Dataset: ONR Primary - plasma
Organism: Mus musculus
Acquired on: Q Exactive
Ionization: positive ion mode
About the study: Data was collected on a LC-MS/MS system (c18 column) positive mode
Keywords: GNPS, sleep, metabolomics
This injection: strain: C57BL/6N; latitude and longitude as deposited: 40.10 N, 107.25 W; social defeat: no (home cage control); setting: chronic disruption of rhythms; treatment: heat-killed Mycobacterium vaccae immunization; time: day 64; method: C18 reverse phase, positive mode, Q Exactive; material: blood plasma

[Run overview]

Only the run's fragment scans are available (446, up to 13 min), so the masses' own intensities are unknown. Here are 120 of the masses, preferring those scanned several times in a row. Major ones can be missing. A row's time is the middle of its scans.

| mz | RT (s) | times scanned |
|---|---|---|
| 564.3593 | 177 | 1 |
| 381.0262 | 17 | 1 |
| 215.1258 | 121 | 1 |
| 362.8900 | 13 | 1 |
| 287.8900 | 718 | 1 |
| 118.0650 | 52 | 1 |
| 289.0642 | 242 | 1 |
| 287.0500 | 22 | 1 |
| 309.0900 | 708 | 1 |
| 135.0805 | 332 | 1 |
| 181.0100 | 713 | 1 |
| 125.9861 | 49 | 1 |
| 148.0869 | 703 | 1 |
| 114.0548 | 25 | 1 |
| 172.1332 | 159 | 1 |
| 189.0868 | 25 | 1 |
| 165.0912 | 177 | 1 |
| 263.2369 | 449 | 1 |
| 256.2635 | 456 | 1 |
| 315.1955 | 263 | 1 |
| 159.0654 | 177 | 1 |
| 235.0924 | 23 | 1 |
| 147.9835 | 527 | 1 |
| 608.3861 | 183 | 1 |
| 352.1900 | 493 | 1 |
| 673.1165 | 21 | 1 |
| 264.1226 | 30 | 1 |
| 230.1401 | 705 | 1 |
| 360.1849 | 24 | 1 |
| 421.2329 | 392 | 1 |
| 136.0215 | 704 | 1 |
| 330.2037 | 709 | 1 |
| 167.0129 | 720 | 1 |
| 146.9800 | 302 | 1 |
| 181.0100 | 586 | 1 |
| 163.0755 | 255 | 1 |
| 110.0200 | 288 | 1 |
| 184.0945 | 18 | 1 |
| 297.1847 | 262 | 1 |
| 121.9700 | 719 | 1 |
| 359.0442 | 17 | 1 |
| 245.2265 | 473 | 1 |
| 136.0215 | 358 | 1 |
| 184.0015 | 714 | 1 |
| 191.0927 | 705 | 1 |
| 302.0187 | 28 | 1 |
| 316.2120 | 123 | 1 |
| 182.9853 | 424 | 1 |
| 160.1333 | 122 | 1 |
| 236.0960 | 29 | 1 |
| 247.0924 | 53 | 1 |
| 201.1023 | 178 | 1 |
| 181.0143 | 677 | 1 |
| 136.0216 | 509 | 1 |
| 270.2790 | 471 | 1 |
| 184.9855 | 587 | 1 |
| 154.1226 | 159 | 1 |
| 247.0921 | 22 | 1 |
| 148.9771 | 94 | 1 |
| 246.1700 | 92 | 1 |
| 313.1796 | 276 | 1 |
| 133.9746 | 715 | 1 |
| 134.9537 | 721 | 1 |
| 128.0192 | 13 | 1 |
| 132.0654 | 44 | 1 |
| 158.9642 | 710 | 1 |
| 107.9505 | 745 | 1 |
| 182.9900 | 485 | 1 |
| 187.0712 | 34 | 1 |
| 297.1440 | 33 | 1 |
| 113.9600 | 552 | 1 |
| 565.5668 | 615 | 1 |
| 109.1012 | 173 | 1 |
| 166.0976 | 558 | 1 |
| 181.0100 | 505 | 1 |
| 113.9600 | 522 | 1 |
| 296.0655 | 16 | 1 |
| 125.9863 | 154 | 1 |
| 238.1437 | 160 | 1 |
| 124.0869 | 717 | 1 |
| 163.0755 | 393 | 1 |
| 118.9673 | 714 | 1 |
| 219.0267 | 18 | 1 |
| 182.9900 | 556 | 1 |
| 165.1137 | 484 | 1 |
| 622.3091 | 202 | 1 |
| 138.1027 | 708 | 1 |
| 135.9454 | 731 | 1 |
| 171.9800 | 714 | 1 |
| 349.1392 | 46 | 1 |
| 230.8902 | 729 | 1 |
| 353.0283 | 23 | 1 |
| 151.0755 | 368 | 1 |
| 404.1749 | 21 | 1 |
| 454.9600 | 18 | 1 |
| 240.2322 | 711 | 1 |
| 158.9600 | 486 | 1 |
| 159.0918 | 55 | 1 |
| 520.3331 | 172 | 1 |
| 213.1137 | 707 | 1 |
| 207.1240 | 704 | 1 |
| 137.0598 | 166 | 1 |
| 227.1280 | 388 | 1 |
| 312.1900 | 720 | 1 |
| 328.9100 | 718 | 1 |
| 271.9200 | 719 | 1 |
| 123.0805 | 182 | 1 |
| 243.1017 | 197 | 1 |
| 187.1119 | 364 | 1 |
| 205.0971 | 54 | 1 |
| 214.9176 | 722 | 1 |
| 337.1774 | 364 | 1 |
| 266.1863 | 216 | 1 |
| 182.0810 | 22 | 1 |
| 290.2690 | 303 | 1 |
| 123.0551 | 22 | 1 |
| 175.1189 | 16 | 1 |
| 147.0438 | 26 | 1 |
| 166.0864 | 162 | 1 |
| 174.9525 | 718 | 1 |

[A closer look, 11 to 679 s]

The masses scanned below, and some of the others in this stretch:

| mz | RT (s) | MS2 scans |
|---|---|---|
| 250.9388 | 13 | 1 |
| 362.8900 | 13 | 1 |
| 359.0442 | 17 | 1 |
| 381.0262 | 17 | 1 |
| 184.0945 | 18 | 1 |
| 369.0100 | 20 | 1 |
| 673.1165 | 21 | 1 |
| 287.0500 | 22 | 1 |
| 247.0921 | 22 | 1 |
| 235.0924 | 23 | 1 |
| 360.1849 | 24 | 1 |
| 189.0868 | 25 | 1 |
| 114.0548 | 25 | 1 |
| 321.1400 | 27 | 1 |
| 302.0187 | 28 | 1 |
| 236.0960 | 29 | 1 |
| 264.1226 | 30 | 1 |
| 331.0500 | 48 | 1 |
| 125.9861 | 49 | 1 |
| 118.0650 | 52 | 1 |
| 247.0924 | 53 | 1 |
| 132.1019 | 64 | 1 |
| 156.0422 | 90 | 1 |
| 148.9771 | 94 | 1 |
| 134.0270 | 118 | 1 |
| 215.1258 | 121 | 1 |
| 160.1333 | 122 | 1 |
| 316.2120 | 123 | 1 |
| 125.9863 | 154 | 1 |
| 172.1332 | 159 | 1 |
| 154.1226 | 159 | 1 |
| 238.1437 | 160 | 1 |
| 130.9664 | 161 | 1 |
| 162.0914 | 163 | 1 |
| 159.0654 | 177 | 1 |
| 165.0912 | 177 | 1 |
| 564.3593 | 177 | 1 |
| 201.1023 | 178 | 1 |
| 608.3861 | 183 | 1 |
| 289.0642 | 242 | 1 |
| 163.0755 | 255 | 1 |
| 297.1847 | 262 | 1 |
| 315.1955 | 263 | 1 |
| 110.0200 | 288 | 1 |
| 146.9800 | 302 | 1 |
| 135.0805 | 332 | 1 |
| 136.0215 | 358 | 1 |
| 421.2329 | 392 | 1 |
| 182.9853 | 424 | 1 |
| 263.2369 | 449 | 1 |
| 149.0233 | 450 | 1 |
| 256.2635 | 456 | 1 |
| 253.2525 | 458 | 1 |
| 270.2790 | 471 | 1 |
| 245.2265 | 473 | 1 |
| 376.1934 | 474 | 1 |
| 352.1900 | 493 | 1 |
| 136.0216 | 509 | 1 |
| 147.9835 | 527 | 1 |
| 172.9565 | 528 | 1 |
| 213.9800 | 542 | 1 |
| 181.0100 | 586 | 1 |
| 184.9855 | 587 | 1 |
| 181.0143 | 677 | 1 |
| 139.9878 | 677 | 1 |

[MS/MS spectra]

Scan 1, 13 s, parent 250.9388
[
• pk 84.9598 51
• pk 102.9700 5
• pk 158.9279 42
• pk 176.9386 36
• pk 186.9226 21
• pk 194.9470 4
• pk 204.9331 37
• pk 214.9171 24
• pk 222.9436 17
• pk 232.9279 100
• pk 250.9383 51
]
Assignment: Likely inorganic or metal-containing ion.

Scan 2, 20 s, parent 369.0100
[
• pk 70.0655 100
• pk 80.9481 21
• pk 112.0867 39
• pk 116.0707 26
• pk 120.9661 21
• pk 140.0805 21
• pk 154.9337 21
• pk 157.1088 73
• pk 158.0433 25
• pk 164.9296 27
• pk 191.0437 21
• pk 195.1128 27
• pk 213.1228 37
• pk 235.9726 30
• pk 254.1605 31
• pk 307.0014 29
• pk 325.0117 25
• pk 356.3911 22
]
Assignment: By mass alone: 116.0707 C5H10NO2+, 112.0867 C5H10N3+, 70.0655 C4H8N+. No confident formula. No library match.

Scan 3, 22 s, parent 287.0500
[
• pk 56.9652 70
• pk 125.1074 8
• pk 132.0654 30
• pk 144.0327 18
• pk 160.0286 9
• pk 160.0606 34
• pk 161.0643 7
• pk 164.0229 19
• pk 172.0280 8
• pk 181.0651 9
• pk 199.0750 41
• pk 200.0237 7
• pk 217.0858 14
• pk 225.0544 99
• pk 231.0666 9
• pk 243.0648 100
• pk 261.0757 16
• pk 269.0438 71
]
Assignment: By mass alone: 160.0606 C6H10NO4+, 132.0654 C5H10NO3+. No confident formula. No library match.

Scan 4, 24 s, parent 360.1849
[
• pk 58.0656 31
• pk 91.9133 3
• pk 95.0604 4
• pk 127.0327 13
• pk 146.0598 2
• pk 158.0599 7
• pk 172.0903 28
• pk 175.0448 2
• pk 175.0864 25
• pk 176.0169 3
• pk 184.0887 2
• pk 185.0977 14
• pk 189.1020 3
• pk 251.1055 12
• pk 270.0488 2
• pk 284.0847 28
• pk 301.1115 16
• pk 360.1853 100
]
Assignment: Precursor loses C3H9N to 301.1115. By mass alone: 95.0604 C5H7N2+, 58.0656 C3H8N+. Candidate ion formulas, none certain: C18H26N5OS+, score 0.18. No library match.

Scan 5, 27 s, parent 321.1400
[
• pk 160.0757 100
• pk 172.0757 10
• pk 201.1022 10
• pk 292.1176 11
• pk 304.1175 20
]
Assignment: Candidate ion formulas, none certain: C11H21N4O7+, score 0.73. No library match.

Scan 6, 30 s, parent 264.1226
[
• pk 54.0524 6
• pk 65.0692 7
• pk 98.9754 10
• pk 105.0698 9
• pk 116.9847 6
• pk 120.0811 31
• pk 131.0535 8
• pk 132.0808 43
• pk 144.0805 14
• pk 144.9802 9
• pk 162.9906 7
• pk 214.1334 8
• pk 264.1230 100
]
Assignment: Precursor loses C5H8O4 to 132.0808. Ion formula probably C14H18NO4+.

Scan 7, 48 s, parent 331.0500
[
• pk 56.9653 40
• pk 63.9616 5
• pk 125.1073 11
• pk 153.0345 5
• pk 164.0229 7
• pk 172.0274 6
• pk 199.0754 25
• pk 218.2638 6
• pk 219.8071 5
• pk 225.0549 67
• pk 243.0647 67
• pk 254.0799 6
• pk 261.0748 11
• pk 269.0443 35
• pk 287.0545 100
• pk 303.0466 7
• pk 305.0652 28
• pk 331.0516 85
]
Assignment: Probably not a sample metabolite as such: calcium adduct ion, CaC15H15O6+.

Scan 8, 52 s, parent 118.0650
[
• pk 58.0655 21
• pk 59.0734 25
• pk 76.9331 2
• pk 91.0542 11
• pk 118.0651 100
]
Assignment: Precursor loses HCN to 91.0542. The ion is C8H8N+.

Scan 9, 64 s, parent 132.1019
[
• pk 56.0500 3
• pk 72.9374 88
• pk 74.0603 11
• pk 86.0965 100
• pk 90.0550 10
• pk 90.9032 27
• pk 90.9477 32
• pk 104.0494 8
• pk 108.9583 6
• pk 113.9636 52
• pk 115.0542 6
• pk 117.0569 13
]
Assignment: Precursor loses CH2O2 to 86.0965. Ion C6H14NO2+, likely [M+H]+ of C6H13NO2; structure open.

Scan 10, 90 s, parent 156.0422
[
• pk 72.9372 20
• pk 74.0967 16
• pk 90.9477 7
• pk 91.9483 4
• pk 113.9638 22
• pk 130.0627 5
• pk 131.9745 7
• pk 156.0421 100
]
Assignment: Ion formula probably C8H7NNaO+. This ion alone may not settle the call.

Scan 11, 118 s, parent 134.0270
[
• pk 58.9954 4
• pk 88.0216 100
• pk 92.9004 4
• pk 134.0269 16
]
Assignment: Precursor loses CH2O2 to 88.0216. [M+H]+ of C4H7NO2S, probably Thiazolidine-4-carboxylic acid, O=C(O)C1CSCN1. Class: Carboxylic acids and derivatives.
Structure candidates for C4H7NO2S [M+H]+, most likely first: Thiazolidine-4-carboxylic acid, O=C(O)C1CSCN1, p=85%; something else, p=15%

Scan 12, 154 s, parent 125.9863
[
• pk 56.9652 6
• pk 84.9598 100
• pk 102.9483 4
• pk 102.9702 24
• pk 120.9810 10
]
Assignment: Probably not a sample metabolite as such: calcium adduct ion, CaC3H4NO2+.

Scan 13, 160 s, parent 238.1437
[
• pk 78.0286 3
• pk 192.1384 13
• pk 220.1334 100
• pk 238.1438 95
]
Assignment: Precursor loses H2O to 220.1334, CH2O2 to 192.1384. Ion C13H20NO3+, likely [M+H]+ of C13H19NO3; structure open.

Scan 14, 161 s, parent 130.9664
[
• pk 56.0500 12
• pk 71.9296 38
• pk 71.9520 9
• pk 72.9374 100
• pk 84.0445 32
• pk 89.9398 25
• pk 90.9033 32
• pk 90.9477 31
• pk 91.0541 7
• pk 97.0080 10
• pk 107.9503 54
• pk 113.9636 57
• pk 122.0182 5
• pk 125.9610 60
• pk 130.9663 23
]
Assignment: Likely inorganic or metal-containing ion.

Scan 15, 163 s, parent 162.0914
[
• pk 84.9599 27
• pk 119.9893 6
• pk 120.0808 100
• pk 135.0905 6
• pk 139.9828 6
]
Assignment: Precursor loses C2H2O to 120.0808. Ion C10H12NO+, likely [M+H]+ of C10H11NO; structure open.

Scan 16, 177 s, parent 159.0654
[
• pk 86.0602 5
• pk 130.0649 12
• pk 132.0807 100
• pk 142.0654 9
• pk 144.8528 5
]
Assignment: By mass alone: 86.0602 C4H8NO+. No confident formula. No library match.

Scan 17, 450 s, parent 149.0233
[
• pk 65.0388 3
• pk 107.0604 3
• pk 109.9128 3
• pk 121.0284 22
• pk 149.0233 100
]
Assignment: The ion is C8H5O3+.

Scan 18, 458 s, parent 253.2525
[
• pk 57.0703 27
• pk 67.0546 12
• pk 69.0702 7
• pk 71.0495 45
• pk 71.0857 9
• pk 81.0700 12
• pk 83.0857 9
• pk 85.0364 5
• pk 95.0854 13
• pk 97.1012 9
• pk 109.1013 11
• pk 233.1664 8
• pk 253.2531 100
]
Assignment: The ion is C17H33O+.

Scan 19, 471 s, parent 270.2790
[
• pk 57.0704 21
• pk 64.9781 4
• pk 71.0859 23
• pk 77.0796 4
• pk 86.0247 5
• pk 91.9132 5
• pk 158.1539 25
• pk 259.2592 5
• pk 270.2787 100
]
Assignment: Ion C17H36NO+, likely [M+H]+ of C17H35NO; structure open.
Structure candidates for C17H35NO [M+H]+, most likely first: N,N-bis(2-ethylhexyl)formamide, CCCCC(CC)CN(C=O)CC(CC)CCCC, p=28%; N,N-dioctylformamide, CCCCCCCCN(C=O)CCCCCCCC, p=6%; N-octylnonanamide, CCCCCCCCNC(=O)CCCCCCCC, p=4%; something else, p=62%

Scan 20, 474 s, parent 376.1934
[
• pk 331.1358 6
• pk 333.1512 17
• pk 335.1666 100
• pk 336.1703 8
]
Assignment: Candidate ion formulas, none certain: C21H30NO3S+, score 0.63. The first would be C21H29NO3S as [M+H]+. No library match.

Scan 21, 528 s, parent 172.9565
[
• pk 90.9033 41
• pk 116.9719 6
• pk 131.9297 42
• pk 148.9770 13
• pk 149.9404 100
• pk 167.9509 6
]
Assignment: Likely inorganic or metal-containing ion.

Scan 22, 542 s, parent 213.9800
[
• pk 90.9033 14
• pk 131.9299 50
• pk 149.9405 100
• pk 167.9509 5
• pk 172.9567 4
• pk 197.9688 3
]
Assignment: Likely inorganic or metal-containing ion.

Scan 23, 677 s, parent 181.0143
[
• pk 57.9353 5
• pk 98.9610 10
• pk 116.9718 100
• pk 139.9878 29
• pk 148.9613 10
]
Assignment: Likely inorganic or metal-containing ion.

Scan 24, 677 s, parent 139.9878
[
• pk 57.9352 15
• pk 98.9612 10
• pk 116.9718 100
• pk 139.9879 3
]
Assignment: Likely inorganic or metal-containing ion.

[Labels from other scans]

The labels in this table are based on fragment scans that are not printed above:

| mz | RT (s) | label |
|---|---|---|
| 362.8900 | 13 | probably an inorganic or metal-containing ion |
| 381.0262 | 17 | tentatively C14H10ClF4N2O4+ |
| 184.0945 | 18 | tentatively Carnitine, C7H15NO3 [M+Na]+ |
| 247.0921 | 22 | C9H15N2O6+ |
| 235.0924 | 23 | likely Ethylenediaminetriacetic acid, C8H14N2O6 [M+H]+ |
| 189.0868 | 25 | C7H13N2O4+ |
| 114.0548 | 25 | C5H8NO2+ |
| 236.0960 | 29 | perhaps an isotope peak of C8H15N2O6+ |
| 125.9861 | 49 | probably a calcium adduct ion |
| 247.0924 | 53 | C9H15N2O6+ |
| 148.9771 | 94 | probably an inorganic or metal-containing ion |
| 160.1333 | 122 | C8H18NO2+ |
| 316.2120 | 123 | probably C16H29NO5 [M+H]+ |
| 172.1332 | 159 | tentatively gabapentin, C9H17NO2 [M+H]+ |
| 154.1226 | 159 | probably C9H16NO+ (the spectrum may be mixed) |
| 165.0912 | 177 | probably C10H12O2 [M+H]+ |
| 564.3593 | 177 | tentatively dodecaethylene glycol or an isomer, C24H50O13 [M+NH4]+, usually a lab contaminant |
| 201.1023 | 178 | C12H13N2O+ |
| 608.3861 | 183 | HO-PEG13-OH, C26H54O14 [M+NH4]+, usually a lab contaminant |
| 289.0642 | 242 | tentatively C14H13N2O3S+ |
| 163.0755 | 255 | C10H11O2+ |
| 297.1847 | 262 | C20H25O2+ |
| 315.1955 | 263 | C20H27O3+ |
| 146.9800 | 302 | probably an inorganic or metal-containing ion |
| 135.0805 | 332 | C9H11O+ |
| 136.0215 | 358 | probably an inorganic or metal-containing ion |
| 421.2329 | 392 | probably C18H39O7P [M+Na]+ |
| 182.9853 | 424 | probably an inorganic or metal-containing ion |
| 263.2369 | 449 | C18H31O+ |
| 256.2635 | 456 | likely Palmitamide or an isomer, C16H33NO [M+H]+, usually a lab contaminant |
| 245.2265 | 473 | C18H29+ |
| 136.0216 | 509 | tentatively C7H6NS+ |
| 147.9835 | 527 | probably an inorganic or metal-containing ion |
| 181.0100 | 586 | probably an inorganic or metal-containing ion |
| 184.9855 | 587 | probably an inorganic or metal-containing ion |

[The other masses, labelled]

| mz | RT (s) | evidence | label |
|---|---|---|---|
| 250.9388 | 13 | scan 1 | probably an inorganic or metal-containing ion |
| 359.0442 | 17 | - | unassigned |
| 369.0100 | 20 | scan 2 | unassigned |
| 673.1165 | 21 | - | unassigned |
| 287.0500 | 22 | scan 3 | unassigned |
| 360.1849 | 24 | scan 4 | unassigned |
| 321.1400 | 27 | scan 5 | unassigned |
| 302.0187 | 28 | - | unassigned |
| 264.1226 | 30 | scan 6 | tentatively C14H18NO4+ |
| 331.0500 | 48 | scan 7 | probably a calcium adduct ion |
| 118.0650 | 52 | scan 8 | probably C8H8N+ |
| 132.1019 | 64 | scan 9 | probably C6H13NO2 [M+H]+ |
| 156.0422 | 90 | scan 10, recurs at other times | tentatively C8H7NNaO+ (perhaps background, or a peak's tail) |
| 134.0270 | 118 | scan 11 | likely Thiazolidine-4-carboxylic acid, C4H7NO2S [M+H]+ |
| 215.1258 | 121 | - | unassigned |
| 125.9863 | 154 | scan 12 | probably a calcium adduct ion |
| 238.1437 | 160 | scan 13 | probably C13H19NO3 [M+H]+ |
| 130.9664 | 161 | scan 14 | probably an inorganic or metal-containing ion |
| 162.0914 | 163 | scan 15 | probably C10H11NO [M+H]+ |
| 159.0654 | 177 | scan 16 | unassigned |
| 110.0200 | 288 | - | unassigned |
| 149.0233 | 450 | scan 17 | C8H5O3+ |
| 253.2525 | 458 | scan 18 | C17H33O+ |
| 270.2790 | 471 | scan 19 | probably C17H35NO [M+H]+ |
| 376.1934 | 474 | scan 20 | unassigned |
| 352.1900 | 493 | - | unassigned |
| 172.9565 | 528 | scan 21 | probably an inorganic or metal-containing ion |
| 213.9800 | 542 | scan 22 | probably an inorganic or metal-containing ion |
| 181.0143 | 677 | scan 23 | probably an inorganic or metal-containing ion |
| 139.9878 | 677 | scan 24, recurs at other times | probably an inorganic or metal-containing ion (perhaps background, or a peak's tail) |